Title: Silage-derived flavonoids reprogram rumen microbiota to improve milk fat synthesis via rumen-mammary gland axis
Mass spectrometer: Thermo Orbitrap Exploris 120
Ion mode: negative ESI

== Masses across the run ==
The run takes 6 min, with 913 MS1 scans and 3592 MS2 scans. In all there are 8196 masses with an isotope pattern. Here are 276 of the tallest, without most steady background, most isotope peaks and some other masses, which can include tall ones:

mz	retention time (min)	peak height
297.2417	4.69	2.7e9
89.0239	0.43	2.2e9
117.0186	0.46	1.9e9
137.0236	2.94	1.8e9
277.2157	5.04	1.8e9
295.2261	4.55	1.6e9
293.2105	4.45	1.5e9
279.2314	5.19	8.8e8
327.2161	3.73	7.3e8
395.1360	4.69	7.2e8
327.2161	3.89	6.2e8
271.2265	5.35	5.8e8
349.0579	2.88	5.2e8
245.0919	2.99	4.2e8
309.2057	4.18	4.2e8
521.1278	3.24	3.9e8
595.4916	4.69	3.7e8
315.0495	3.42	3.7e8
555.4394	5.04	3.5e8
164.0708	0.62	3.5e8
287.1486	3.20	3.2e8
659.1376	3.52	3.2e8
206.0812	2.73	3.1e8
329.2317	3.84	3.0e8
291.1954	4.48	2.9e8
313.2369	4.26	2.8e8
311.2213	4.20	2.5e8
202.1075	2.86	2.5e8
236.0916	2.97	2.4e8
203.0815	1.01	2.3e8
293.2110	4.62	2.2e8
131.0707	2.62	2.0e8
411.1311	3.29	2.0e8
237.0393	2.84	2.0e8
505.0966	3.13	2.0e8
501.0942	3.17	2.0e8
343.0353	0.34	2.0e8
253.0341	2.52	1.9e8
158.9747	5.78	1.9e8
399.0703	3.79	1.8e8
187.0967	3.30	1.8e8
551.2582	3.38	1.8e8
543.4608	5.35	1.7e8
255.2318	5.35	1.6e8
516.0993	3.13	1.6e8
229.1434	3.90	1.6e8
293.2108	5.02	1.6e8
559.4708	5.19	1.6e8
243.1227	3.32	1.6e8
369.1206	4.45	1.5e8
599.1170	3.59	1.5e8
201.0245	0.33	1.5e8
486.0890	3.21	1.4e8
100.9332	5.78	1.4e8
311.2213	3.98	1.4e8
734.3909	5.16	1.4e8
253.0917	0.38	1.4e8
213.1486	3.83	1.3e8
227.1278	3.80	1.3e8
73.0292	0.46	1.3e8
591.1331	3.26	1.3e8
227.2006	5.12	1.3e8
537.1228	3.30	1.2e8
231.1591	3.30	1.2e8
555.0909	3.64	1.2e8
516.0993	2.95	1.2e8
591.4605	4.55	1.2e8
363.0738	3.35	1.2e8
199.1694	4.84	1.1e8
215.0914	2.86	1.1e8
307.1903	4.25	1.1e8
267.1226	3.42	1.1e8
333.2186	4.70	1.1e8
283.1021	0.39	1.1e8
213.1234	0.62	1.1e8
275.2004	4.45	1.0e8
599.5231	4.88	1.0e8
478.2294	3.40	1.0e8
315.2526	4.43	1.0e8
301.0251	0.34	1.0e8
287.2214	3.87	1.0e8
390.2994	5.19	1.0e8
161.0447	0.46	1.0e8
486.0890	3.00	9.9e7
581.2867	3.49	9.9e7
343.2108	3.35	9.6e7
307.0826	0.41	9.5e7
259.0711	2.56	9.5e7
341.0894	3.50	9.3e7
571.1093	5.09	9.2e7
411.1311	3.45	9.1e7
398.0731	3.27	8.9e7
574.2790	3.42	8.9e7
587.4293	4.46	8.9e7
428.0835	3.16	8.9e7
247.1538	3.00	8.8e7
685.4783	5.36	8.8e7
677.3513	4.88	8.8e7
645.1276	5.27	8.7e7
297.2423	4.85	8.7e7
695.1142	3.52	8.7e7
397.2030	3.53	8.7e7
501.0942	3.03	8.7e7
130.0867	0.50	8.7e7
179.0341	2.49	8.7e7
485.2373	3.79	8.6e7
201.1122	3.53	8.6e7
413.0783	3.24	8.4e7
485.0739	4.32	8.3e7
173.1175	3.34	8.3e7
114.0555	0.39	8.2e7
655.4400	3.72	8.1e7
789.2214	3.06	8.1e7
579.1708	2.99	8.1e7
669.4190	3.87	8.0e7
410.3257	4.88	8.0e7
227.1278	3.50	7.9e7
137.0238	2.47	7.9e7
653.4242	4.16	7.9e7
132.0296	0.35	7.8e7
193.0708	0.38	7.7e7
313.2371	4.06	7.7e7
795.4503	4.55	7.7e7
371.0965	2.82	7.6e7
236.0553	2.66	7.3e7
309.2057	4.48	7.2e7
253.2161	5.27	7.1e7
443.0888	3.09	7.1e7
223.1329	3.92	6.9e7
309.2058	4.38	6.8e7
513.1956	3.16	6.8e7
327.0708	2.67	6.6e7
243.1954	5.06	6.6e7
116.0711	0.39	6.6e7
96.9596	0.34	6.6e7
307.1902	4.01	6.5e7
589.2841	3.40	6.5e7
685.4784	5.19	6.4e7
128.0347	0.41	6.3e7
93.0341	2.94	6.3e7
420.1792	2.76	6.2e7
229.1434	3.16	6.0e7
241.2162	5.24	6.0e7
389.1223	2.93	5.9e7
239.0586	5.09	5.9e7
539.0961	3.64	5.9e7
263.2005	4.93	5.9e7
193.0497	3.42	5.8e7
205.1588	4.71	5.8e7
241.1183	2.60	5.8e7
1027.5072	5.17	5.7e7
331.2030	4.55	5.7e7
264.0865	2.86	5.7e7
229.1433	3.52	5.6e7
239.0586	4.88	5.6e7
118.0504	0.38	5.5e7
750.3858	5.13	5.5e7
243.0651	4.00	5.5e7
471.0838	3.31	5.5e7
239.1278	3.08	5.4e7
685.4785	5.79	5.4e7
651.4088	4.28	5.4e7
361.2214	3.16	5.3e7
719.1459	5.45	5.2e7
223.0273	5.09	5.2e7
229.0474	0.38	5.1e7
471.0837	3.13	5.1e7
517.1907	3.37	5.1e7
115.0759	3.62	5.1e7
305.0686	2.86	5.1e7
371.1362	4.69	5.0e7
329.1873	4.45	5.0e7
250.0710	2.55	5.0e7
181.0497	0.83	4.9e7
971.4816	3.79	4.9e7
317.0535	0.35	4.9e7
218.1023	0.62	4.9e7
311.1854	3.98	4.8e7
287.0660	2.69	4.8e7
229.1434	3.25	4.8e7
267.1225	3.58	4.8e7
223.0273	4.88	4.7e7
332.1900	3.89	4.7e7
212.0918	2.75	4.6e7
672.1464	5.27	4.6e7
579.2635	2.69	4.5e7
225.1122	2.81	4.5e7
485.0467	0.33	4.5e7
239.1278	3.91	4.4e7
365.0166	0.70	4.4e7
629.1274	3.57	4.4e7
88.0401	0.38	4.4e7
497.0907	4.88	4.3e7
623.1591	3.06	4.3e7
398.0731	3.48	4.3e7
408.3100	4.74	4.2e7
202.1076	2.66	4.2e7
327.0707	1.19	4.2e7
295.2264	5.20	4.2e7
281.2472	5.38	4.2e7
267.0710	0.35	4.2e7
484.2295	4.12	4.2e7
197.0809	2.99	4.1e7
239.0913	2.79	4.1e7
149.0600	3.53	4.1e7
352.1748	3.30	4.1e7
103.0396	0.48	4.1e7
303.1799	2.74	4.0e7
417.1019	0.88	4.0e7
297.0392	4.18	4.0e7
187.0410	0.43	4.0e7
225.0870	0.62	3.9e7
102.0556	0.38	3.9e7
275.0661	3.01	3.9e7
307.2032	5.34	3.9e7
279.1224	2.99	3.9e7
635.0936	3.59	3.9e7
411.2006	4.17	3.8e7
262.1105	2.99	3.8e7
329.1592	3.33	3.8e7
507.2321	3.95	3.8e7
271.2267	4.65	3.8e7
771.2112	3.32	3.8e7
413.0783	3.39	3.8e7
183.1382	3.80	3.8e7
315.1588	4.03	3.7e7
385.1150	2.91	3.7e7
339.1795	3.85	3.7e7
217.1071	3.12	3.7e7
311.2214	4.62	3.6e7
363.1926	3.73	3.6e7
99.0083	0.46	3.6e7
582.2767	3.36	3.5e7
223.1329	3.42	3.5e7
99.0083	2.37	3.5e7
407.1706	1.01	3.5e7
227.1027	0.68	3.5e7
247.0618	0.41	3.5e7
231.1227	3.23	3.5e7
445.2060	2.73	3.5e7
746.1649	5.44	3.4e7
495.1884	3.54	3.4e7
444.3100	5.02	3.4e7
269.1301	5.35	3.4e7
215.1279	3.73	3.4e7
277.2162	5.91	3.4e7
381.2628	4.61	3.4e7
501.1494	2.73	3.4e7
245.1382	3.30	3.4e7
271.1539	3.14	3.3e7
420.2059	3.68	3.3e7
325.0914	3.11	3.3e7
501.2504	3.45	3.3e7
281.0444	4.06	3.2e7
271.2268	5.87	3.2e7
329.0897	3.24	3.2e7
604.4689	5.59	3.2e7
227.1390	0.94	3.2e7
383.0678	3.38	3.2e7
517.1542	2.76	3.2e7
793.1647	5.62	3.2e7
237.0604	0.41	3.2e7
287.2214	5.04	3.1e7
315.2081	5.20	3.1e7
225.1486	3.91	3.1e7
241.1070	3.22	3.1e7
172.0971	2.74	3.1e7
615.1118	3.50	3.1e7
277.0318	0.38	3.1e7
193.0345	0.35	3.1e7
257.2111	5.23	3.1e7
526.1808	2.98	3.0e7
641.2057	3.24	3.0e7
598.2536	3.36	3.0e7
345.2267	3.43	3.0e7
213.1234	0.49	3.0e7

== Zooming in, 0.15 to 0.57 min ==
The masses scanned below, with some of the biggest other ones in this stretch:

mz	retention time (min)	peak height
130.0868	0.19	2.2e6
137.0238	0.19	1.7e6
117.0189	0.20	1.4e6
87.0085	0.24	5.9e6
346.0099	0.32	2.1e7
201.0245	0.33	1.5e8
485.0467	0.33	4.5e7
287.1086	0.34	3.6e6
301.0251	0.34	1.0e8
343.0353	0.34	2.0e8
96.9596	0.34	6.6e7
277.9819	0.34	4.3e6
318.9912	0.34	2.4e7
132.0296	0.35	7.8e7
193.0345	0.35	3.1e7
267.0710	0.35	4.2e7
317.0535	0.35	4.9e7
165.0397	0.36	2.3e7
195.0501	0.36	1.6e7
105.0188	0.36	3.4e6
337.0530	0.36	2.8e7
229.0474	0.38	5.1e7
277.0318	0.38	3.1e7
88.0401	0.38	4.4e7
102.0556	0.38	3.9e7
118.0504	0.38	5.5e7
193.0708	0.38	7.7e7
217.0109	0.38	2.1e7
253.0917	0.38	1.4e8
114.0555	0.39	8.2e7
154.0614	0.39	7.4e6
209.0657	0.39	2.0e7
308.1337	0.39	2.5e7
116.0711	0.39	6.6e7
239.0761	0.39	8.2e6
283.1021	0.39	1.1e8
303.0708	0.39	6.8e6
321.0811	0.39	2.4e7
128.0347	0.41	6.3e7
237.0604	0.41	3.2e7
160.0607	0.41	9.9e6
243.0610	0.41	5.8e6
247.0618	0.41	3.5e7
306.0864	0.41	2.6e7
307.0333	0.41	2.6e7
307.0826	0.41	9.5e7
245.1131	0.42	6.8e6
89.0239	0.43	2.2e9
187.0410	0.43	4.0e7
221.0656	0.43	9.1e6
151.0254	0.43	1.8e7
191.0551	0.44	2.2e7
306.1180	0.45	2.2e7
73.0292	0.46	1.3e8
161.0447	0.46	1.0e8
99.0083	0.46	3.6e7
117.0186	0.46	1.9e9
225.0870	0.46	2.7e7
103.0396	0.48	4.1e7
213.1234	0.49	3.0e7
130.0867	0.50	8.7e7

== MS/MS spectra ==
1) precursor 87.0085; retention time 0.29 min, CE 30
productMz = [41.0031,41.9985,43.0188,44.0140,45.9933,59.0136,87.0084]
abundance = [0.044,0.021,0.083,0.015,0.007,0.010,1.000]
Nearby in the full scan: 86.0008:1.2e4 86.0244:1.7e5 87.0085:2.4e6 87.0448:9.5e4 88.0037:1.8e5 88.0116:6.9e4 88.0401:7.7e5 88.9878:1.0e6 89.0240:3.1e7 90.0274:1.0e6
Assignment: Ion formula C3H3O3-; adduct and structure open. (p = 1.00).
Peak assignments:
  41.0031 = C2HO- (loss of CH2O2)
  43.0188 = C2H3O- (loss of CO2)
  59.0136 = C2H3O2- (loss of CO)
  87.0084 = precursor

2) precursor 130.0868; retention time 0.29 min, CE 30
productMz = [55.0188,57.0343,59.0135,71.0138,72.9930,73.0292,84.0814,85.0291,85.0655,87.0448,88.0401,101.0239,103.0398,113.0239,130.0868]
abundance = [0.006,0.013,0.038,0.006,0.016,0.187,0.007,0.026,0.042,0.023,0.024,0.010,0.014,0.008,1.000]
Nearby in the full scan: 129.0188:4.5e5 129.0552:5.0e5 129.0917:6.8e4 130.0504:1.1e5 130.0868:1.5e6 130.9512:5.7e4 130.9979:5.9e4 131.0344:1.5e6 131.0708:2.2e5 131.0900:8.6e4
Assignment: Ion formula C6H12NO2-; adduct and structure open. (p = 1.00).
Peak assignments:
  57.0343 = C3H5O- (loss of C3H7NO)
  59.0135 = C2H3O2- (loss of C4H9N)
  73.0292 = C3H5O2- (loss of C3H7N)
  85.0291 = C4H5O2- (loss of C2H7N)
  85.0655 = C5H9O- (loss of CH3NO)
  87.0448 = C4H7O2- (loss of C2H5N)
  88.0401 = C3H6NO2- (loss of C3H6)
  130.0868 = precursor

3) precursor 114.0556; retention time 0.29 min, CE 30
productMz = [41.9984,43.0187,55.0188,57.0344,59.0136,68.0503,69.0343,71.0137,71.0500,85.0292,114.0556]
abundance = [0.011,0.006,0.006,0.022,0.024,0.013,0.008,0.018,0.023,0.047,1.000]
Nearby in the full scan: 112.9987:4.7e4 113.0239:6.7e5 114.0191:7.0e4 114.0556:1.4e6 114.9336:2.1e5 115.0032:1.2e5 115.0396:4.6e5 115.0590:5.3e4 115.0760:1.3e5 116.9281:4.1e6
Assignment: Ion formula C5H8NO2-; adduct and structure open. (p = 1.00). Class: Carboxylic acids and derivatives.
Peak assignments:
  41.9984 = CNO- (loss of C4H8O)
  43.0187 = C2H3O- (loss of C3H5NO)
  55.0188 = C3H3O- (loss of C2H5NO)
  57.0344 = C3H5O- (loss of C2H3NO)
  59.0136 = C2H3O2- (loss of C3H5N)
  68.0503 = C4H6N- (loss of CH2O2)
  69.0343 = C4H5O- (loss of CH3NO)
  71.0137 = C3H3O2- (loss of C2H5N)
  71.0500 = C4H7O- (loss of HNCO)
  85.0292 = C4H5O2- (loss of CH3N)
  114.0556 = precursor

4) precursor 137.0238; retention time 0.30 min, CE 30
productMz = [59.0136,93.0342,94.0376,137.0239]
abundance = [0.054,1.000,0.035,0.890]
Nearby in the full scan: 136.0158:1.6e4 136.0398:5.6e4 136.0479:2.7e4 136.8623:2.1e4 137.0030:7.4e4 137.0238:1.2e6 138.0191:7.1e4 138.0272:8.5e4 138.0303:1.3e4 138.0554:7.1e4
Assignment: Likely formula C7H6O3 ([M-H]-, ion C7H5O3-). (p = 0.99).
Structure candidates for C7H6O3 [M-H]-, most likely first:
  Salicylic acid, O=C(O)c1ccccc1O, p=0.26
  4-Hydroxybenzoic acid, O=C(O)c1ccc(O)cc1, p=0.14
  O=C(O)C1=CC(=CO)C=C1, p=0.07
  3-hydroxybenzoic acid, O=C(O)c1cccc(O)c1, p=0.06
  other, p=0.47
Peak assignments:
  93.0342 = C6H5O- (loss of CO2)
  137.0239 = precursor

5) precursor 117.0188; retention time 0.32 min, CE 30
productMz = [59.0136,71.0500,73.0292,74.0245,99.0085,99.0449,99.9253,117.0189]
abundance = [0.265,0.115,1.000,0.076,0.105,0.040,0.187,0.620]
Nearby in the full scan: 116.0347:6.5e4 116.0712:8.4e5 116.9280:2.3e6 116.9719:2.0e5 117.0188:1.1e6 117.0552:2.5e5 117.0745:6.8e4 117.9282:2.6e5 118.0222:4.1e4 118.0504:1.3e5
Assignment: Ion formula C4H5O4-; adduct and structure open. (p = 1.00).
Peak assignments:
  59.0136 = C2H3O2- (loss of C2H2O2)
  73.0292 = C3H5O2- (loss of CO2)
  99.0085 = C4H3O3- (loss of H2O)
  117.0189 = precursor

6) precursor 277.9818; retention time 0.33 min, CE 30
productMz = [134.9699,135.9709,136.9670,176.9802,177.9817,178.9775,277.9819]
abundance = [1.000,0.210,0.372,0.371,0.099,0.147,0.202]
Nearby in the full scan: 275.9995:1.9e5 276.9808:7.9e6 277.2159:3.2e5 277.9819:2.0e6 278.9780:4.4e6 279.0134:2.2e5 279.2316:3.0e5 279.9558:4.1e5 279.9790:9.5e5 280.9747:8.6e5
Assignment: Reads as inorganic or metal-containing ion. (p = 0.65)

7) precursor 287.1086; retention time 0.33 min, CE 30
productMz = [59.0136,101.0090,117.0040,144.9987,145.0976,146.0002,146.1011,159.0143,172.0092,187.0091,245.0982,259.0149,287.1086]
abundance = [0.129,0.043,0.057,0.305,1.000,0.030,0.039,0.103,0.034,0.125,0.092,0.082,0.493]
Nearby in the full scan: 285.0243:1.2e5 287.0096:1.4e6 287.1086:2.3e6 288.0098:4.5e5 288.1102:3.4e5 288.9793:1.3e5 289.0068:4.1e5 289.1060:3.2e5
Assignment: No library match. No formula scored well. Fragments with one fitting formula: 59.0136 C2H3O2-.

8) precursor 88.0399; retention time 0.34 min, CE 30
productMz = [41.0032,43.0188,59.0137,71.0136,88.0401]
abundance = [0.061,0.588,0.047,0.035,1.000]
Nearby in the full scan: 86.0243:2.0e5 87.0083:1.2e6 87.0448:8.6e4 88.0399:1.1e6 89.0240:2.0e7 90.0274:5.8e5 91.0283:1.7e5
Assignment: Ion formula C3H6NO2-; adduct and structure open. Possibly formed in the source. (p = 1.00).
Peak assignments:
  41.0032 = C2HO- (loss of CH5NO)
  43.0188 = C2H3O- (loss of CH3NO)
  59.0137 = C2H3O2- (loss of CH3N)
  71.0136 = C3H3O2- (loss of NH3)
  88.0401 = precursor

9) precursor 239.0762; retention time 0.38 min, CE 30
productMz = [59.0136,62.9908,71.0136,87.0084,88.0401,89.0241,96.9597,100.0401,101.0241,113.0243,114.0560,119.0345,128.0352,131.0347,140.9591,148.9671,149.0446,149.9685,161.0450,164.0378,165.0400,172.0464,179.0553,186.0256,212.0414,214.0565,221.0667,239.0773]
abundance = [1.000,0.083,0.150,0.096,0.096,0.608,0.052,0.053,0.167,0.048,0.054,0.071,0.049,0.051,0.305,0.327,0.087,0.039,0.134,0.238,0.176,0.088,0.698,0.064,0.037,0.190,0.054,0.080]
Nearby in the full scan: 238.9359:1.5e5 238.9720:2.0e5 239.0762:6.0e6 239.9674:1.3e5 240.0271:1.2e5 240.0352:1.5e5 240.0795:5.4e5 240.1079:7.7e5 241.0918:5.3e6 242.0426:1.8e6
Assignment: Ion formula C8H15O8-; adduct and structure open. (p = 1.00).
Peak assignments:
  59.0136 = C2H3O2-
  71.0136 = C3H3O2-
  87.0084 = C3H3O3-
  89.0241 = C3H5O3-
  101.0241 = C4H5O3-
  113.0243 = C5H5O3-
  119.0345 = C4H7O4-
  131.0347 = C5H7O4-
  149.0446 = C5H9O5- (loss of C3H6O3)
  161.0450 = C6H9O5- (loss of C2H6O3)
  165.0400 = C5H9O6- (loss of C3H6O2)
  179.0553 = C6H11O6- (loss of C2H4O2)
  221.0667 = C8H13O7- (loss of H2O)
  239.0773 = precursor

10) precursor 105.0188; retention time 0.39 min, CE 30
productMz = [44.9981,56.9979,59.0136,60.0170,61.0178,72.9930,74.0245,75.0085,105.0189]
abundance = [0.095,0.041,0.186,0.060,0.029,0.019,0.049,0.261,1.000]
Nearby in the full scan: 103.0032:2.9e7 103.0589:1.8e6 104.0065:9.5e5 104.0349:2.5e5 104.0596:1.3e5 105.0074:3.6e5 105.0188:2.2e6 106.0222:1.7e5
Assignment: Ion formula C3H5O4-; adduct and structure open. (p = 1.00).
Peak assignments:
  44.9981 = CHO2- (loss of C2H4O2)
  56.9979 = C2HO2- (loss of CH4O2)
  59.0136 = C2H3O2- (loss of CH2O2)
  72.9930 = C2HO3- (loss of CH4O)
  75.0085 = C2H3O3- (loss of CH2O)
  105.0189 = precursor

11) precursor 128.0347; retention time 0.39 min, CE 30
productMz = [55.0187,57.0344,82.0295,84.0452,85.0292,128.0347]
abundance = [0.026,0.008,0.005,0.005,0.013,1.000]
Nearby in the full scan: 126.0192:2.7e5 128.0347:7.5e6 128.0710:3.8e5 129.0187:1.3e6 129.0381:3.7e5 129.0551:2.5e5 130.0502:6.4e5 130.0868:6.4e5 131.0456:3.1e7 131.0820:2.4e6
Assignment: Ion formula C5H6NO3-; adduct and structure open. (p = 1.00).
Peak assignments:
  55.0187 = C3H3O- (loss of C2H3NO2)
  57.0344 = C3H5O- (loss of C2HNO2)
  82.0295 = C4H4NO- (loss of CH2O2)
  84.0452 = C4H6NO- (loss of CO2)
  85.0292 = C4H5O2- (loss of HNCO)
  128.0347 = precursor

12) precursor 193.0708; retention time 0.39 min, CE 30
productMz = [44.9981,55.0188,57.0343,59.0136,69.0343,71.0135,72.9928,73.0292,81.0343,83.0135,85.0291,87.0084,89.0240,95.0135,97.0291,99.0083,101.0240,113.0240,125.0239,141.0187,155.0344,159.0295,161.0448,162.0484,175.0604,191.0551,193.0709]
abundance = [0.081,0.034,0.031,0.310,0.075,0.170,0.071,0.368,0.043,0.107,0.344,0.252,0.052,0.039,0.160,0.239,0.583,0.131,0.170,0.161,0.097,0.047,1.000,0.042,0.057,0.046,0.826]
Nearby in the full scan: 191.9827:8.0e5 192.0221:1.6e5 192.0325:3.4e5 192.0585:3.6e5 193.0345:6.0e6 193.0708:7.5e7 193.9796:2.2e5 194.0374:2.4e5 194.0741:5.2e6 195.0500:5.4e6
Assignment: Comes out with scan 9, and together they fit one molecule, C7H14O6, as [M+HCOO]- there and [M-H]- here. [M-H]- of C7H14O6. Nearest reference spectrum Quebrachitol, COC1C(O)C(O)C(O)C(O)C1O; the fit is partial, so an isomer is as likely. Belongs to Organooxygen compounds.
Peak assignments:
  55.0188 = C3H3O-
  57.0343 = C3H5O-
  59.0136 = C2H3O2-
  69.0343 = C4H5O-
  71.0135 = C3H3O2-
  72.9928 = C2HO3-
  73.0292 = C3H5O2-
  81.0343 = C5H5O-
  83.0135 = C4H3O2-
  85.0291 = C4H5O2-
  87.0084 = C3H3O3-
  95.0135 = C5H3O2-
  97.0291 = C5H5O2-
  99.0083 = C4H3O3-
  101.0240 = C4H5O3- (loss of C3H8O3)
  113.0240 = C5H5O3-
  125.0239 = C6H5O3-
  141.0187 = C6H5O4-
  159.0295 = C6H7O5-
  161.0448 = C6H9O5- (loss of CH4O)
  175.0604 = C7H11O5- (loss of H2O)
  193.0709 = precursor

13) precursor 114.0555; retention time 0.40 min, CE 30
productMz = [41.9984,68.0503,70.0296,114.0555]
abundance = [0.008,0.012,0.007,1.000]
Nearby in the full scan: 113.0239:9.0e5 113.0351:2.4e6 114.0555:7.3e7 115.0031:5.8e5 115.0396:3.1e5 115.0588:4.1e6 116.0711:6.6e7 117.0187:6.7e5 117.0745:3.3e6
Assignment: Ion formula C5H8NO2-; adduct and structure open. (p = 0.99).
Peak assignments:
  41.9984 = CNO- (loss of C4H8O)
  68.0503 = C4H6N- (loss of CH2O2)
  70.0296 = C3H4NO- (loss of C2H4O)
  114.0555 = precursor

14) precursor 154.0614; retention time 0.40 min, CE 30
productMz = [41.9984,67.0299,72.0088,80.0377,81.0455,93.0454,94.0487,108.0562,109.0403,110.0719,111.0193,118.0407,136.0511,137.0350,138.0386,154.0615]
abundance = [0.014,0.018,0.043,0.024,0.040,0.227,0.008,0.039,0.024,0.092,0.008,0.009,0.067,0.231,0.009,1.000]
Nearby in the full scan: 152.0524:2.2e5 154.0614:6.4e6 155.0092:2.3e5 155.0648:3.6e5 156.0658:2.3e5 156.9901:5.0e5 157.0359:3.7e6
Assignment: Level 2: histidine | C6H9N3O2 | [M-H]- | NC(Cc1cnc[nH]1)C(=O)O.
Peak assignments:
  41.9984 = CNO-
  67.0299 = C3H3N2- (loss of C3H5NO2)
  72.0088 = C2H2NO2- (loss of C4H6N2)
  80.0377 = C4H4N2-•
  81.0455 = C4H5N2- (piece *Cc1cnc[nH]1)
  93.0454 = C5H5N2- (loss of CH3NO2)
  108.0562 = C5H6N3- (loss of CH2O2)
  109.0403 = C5H5N2O- (loss of CH3NO)
  110.0719 = C5H8N3- (loss of CO2)
  136.0511 = C6H6N3O- (loss of H2O)
  137.0350 = C6H5N2O2- (loss of NH3)
  154.0615 = precursor

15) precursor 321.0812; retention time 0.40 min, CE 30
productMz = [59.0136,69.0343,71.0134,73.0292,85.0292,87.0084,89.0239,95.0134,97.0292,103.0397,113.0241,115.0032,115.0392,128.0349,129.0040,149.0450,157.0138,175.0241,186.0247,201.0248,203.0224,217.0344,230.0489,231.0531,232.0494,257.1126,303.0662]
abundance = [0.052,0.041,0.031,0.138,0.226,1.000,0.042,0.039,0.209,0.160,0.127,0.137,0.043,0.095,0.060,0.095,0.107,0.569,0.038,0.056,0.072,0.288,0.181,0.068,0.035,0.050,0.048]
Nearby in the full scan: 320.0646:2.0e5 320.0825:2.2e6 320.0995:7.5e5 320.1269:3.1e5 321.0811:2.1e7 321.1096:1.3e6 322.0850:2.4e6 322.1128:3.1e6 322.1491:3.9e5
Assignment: Likely formula C12H18O10 ([M-H]-, ion C12H17O10-). (p = 0.96).
Structure candidates for C12H18O10 [M-H]-, most likely first:
  Lepidimoic acid, CC1OC(O)C(OC2OC(C(=O)O)=CC(O)C2O)C(O)C1O, p=0.18
  CC(O)C(O)C(O)C(C=O)OC1OC(C(=O)O)=CC(O)C1O, p=0.06
  CC(O)C1OC(O)C(OC2OC(C(=O)O)=CC(O)C2O)C1O, p=0.06
  O=C1OC(C(O)CO)C(O)=C1OC1OC(CO)C(O)CC1O, p=0.03
  other, p=0.67
Peak assignments:
  59.0136 = C2H3O2-
  69.0343 = C4H5O-
  73.0292 = C3H5O2-
  85.0292 = C4H5O2-
  87.0084 = C3H3O3-
  89.0239 = C3H5O3-
  97.0292 = C5H5O2-
  103.0397 = C4H7O3-
  113.0241 = C5H5O3-
  115.0032 = C4H3O4-
  115.0392 = C5H7O3-
  149.0450 = C5H9O5-
  157.0138 = C6H5O5-
  175.0241 = C6H7O6-
  217.0344 = C8H9O7-

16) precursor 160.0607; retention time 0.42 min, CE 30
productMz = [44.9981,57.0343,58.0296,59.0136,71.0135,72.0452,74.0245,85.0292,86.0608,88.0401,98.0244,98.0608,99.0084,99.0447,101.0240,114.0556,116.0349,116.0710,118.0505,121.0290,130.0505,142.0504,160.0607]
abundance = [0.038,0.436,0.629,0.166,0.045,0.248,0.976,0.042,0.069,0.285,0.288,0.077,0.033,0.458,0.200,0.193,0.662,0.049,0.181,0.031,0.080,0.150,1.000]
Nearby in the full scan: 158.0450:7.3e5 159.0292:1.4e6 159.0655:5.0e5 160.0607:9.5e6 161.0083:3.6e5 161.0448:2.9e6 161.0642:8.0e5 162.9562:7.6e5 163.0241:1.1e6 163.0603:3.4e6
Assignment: Ion formula C6H10NO4-; adduct and structure open. (p = 1.00).
Peak assignments:
  57.0343 = C3H5O-
  58.0296 = C2H4NO-
  59.0136 = C2H3O2-
  71.0135 = C3H3O2- (loss of C3H7NO2)
  72.0452 = C3H6NO- (loss of C3H4O3)
  74.0245 = C2H4NO2- (loss of C4H6O2)
  85.0292 = C4H5O2- (loss of C2H5NO2)
  86.0608 = C4H8NO- (loss of C2H2O3)
  88.0401 = C3H6NO2- (loss of C3H4O2)
  98.0244 = C4H4NO2- (loss of C2H6O2)
  98.0608 = C5H8NO- (loss of CH2O3)
  99.0447 = C5H7O2- (loss of CH3NO2)
  101.0240 = C4H5O3- (loss of C2H5NO)
  114.0556 = C5H8NO2- (loss of CH2O2)
  116.0349 = C4H6NO3- (loss of C2H4O)
  116.0710 = C5H10NO2- (loss of CO2)
  118.0505 = C4H8NO3- (loss of C2H2O)
  130.0505 = C5H8NO3- (loss of CH2O)
  142.0504 = C6H8NO3- (loss of H2O)
  160.0607 = precursor

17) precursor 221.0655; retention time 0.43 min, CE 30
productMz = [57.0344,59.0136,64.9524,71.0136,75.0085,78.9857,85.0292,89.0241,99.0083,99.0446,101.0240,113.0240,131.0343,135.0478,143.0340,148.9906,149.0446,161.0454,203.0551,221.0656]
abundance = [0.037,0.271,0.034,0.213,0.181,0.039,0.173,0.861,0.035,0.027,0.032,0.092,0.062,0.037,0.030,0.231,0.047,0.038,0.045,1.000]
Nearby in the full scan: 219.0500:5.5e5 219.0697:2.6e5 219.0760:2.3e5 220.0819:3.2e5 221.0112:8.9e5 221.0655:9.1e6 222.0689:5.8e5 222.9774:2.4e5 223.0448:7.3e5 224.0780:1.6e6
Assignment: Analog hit: Gluconic acid | O=C(O)C(O)C(O)C(O)C(O)CO | [M-H-H2O]- | delta +44.0262 | +C2H4O. Ion formula C8H13O7-. The link is tentative.
Peak assignments:
  57.0344 = C3H5O-
  59.0136 = C2H3O2-
  71.0136 = C3H3O2-
  75.0085 = C2H3O3-
  85.0292 = C4H5O2-
  89.0241 = C3H5O3-
  99.0083 = C4H3O3-
  101.0240 = C4H5O3-
  113.0240 = C5H5O3-
  131.0343 = C5H7O4- (loss of C3H6O3)
  143.0340 = C6H7O4- (loss of C2H6O3)
  149.0446 = C5H9O5- (loss of C3H4O2)
  161.0454 = C6H9O5- (loss of C2H4O2)
  203.0551 = C8H11O6- (loss of H2O)
  221.0656 = precursor

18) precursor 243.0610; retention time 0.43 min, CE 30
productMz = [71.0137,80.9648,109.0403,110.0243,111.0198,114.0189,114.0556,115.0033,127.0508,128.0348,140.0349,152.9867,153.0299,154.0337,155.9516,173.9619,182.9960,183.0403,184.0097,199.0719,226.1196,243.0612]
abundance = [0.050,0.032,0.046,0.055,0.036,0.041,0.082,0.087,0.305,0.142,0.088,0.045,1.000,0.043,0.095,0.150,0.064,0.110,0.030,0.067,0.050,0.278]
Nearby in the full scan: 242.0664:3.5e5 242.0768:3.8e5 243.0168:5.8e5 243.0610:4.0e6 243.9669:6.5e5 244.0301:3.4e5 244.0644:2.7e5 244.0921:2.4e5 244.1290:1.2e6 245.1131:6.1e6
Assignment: Ion formula C9H11N2O6-; adduct and structure open. (p = 1.00).
Peak assignments:
  71.0137 = C3H3O2-
  109.0403 = C5H5N2O-
  110.0243 = C5H4NO2-
  114.0189 = C4H4NO3-
  114.0556 = C5H8NO2-
  115.0033 = C4H3O4-
  127.0508 = C5H7N2O2-
  128.0348 = C5H6NO3-
  140.0349 = C6H6NO3-
  153.0299 = C6H5N2O3- (loss of C3H6O3)
  183.0403 = C7H7N2O4- (loss of C2H4O2)
  199.0719 = C8H11N2O4- (loss of CO2)
  243.0612 = precursor

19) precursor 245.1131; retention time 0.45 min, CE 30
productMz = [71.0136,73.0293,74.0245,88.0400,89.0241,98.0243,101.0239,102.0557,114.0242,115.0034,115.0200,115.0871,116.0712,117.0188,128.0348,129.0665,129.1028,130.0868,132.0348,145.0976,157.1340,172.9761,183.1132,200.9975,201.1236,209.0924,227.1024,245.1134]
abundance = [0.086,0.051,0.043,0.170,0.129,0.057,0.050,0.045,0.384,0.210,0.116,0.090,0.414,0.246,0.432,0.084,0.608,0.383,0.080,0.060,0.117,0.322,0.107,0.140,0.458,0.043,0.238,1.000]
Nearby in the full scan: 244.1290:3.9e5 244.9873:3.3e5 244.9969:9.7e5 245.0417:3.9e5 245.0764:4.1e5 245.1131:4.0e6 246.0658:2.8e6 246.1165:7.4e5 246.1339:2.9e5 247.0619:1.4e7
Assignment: Likely formula C10H18N2O5 ([M-H]-, ion C10H17N2O5-). (p = 1.00). Class: Carboxylic acids and derivatives.
Peak assignments:
  71.0136 = C3H3O2-
  73.0293 = C3H5O2-
  74.0245 = C2H4NO2-
  88.0400 = C3H6NO2-
  89.0241 = C3H5O3-
  98.0243 = C4H4NO2-
  101.0239 = C4H5O3-
  102.0557 = C4H8NO2-
  115.0034 = C4H3O4-
  115.0871 = C5H11N2O-
  116.0712 = C5H10NO2-
  117.0188 = C4H5O4-
  128.0348 = C5H6NO3-
  129.0665 = C5H9N2O2-
  129.1028 = C6H13N2O-
  130.0868 = C6H12NO2-
  145.0976 = C6H13N2O2-
  157.1340 = C8H17N2O- (loss of C2O4)
  183.1132 = C9H15N2O2- (loss of CH2O3)
  201.1236 = C9H17N2O3- (loss of CO2)
  209.0924 = C10H13N2O3- (loss of 2 H2O)
  227.1024 = C10H15N2O4- (loss of H2O)
  245.1134 = precursor

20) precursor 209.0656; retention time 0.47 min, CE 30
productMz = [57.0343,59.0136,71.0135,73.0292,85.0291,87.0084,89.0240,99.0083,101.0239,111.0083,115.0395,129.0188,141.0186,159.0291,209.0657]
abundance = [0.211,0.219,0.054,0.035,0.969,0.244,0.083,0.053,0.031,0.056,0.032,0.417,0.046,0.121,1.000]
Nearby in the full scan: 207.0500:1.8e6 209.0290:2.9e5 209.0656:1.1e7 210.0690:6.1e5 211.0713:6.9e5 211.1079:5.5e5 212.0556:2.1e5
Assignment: Likely formula C7H14O7 ([M-H]-, ion C7H13O7-). (p = 0.99).
Structure candidates for C7H14O7 [M-H]-, most likely first:
  2,4,5,6-tetrahydroxy-3-methoxyhexanoic acid, COC(C(O)C(=O)O)C(O)C(O)CO (in silico), p=0.12
  COC(CO)C(O)C(O)C(O)C(=O)O (in silico), p=0.03
  other, p=0.85
Peak assignments:
  57.0343 = C3H5O-
  59.0136 = C2H3O2-
  71.0135 = C3H3O2-
  85.0291 = C4H5O2-
  87.0084 = C3H3O3-
  89.0240 = C3H5O3-
  99.0083 = C4H3O3-
  111.0083 = C5H3O3-
  129.0188 = C5H5O4-
  141.0186 = C6H5O4-
  159.0291 = C6H7O5-
  209.0657 = precursor

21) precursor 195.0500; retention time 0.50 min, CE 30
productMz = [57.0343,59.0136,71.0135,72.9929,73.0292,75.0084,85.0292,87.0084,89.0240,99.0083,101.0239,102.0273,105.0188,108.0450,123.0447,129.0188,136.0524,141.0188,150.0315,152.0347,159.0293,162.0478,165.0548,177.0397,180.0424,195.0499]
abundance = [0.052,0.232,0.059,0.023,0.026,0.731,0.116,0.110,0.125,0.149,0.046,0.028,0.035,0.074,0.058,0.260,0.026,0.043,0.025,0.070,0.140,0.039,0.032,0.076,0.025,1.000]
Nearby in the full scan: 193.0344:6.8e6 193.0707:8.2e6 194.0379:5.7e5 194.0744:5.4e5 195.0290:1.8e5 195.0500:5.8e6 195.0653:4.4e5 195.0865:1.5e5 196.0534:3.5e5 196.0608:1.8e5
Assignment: Ion formula C6H11O7-; adduct and structure open. (p = 1.00). Class: Organooxygen compounds.
Peak assignments:
  57.0343 = C3H5O-
  59.0136 = C2H3O2-
  71.0135 = C3H3O2-
  75.0084 = C2H3O3-
  85.0292 = C4H5O2-
  87.0084 = C3H3O3-
  89.0240 = C3H5O3-
  99.0083 = C4H3O3-
  101.0239 = C4H5O3- (loss of C2H6O4)
  105.0188 = C3H5O4- (loss of C3H6O3)
  129.0188 = C5H5O4-
  141.0188 = C6H5O4- (loss of 3 H2O)
  159.0293 = C6H7O5- (loss of 2 H2O)
  177.0397 = C6H9O6- (loss of H2O)
  195.0499 = precursor

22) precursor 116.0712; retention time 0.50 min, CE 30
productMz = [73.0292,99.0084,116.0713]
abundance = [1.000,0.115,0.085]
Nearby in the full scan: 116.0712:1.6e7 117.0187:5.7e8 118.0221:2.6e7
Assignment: Likely formula C5H11NO2 ([M-H]-, ion C5H10NO2-). (p = 0.97). Class: Carboxylic acids and derivatives.
Structure candidates for C5H11NO2 [M-H]-, most likely first:
  3-amino-2-methylbutanoic acid, CC(N)C(C)C(=O)O, p=0.46
  2-methyl-3-(methylamino)propanoic acid, CNCC(C)C(=O)O, p=0.04
  other, p=0.50
Peak assignments:
  73.0292 = C3H5O2- (loss of C2H5N)
  116.0713 = precursor

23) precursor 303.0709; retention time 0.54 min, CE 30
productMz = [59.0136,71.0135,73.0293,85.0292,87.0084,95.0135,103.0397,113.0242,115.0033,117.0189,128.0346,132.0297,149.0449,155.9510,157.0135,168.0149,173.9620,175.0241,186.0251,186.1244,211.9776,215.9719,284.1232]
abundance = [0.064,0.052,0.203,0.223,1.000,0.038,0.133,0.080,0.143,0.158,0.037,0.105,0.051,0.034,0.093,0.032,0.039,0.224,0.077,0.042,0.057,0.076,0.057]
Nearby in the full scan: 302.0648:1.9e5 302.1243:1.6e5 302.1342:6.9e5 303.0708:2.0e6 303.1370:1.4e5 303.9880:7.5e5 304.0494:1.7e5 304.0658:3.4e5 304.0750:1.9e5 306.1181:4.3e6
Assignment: Appears at about the same time as scan 15, and the two masses fit one molecule, C12H18O10, as [M-H]- there and [M-H-H2O]- here. The ion is then C12H15O9-.
Peak assignments:
  59.0136 = C2H3O2-
  71.0135 = C3H3O2-
  73.0293 = C3H5O2-
  85.0292 = C4H5O2-
  87.0084 = C3H3O3-
  103.0397 = C4H7O3-
  113.0242 = C5H5O3-
  115.0033 = C4H3O4-
  117.0189 = C4H5O4-
  149.0449 = C5H9O5-
  157.0135 = C6H5O5-
  175.0241 = C6H7O6-

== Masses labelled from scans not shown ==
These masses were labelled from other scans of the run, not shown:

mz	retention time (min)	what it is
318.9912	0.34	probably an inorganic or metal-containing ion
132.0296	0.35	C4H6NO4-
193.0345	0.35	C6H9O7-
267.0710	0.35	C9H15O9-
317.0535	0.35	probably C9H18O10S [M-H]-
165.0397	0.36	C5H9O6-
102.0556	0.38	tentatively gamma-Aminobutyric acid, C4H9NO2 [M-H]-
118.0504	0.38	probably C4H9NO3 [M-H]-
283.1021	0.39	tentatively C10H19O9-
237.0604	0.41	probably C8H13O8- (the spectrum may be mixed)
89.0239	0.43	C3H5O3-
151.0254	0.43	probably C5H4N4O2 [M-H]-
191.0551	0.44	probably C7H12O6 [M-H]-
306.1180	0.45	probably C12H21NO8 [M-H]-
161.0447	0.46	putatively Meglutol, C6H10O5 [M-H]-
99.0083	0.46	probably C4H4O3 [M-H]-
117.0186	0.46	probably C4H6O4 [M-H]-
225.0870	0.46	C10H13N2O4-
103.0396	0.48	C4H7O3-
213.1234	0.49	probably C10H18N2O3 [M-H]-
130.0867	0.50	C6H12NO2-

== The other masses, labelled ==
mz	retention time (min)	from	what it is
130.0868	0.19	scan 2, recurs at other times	C6H12NO2- (perhaps background, or a peak's tail)
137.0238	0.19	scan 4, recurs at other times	probably C7H6O3 [M-H]- (perhaps background, or a peak's tail)
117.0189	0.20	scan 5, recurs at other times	C4H5O4- (perhaps background, or a peak's tail)
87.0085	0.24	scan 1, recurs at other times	C3H3O3- (perhaps background, or a peak's tail)
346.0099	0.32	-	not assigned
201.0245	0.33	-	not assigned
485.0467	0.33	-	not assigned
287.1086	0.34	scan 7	not assigned
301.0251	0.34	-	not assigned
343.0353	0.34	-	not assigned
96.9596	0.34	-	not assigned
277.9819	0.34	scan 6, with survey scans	probably an isotope peak of 276.9808
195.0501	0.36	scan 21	C6H11O7-
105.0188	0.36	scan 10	C3H5O4-
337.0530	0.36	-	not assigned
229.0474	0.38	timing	probably [M+Cl]- of the molecule that gives 193.0708 (tentatively Quebrachitol or an isomer)
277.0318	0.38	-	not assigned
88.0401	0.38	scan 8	C3H6NO2-
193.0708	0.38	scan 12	tentatively Quebrachitol or an isomer, C7H14O6 [M-H]-
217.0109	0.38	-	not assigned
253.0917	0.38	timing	probably [M+CH3COO]- of the molecule that gives 193.0708 (tentatively Quebrachitol or an isomer)
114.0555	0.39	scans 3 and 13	C5H8NO2-
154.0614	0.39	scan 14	putatively histidine, C6H9N3O2 [M-H]-
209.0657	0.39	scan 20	probably C7H14O7 [M-H]-
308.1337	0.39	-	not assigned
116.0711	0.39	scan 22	probably C5H11NO2 [M-H]-
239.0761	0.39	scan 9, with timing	probably [M+HCOO]- of the molecule that gives 193.0708 (tentatively Quebrachitol or an isomer)
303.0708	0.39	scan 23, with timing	probably [M-H-H2O]- of the molecule that gives 321.0811 (C12H18O10)
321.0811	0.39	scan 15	probably C12H18O10 [M-H]-
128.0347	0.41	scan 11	C5H6NO3-
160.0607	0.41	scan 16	C6H10NO4-
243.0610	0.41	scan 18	C9H11N2O6-
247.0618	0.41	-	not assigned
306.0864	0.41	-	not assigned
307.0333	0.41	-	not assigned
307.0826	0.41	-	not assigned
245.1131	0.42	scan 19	probably C10H18N2O5 [M-H]-
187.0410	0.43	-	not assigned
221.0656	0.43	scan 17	C8H13O7-
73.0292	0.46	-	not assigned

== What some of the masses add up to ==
- At 0.38 min, 4 masses probably come from one molecule, tentatively Quebrachitol or an isomer (C7H14O6): 193.0708 [M-H]-, 239.0761 [M+HCOO]-, 253.0917 [M+CH3COO]- and 229.0474 [M+Cl]-.
- At 0.39 min, 2 masses probably come from one molecule, C12H18O10: 321.0811 [M-H]- and 303.0708 [M-H-H2O]-.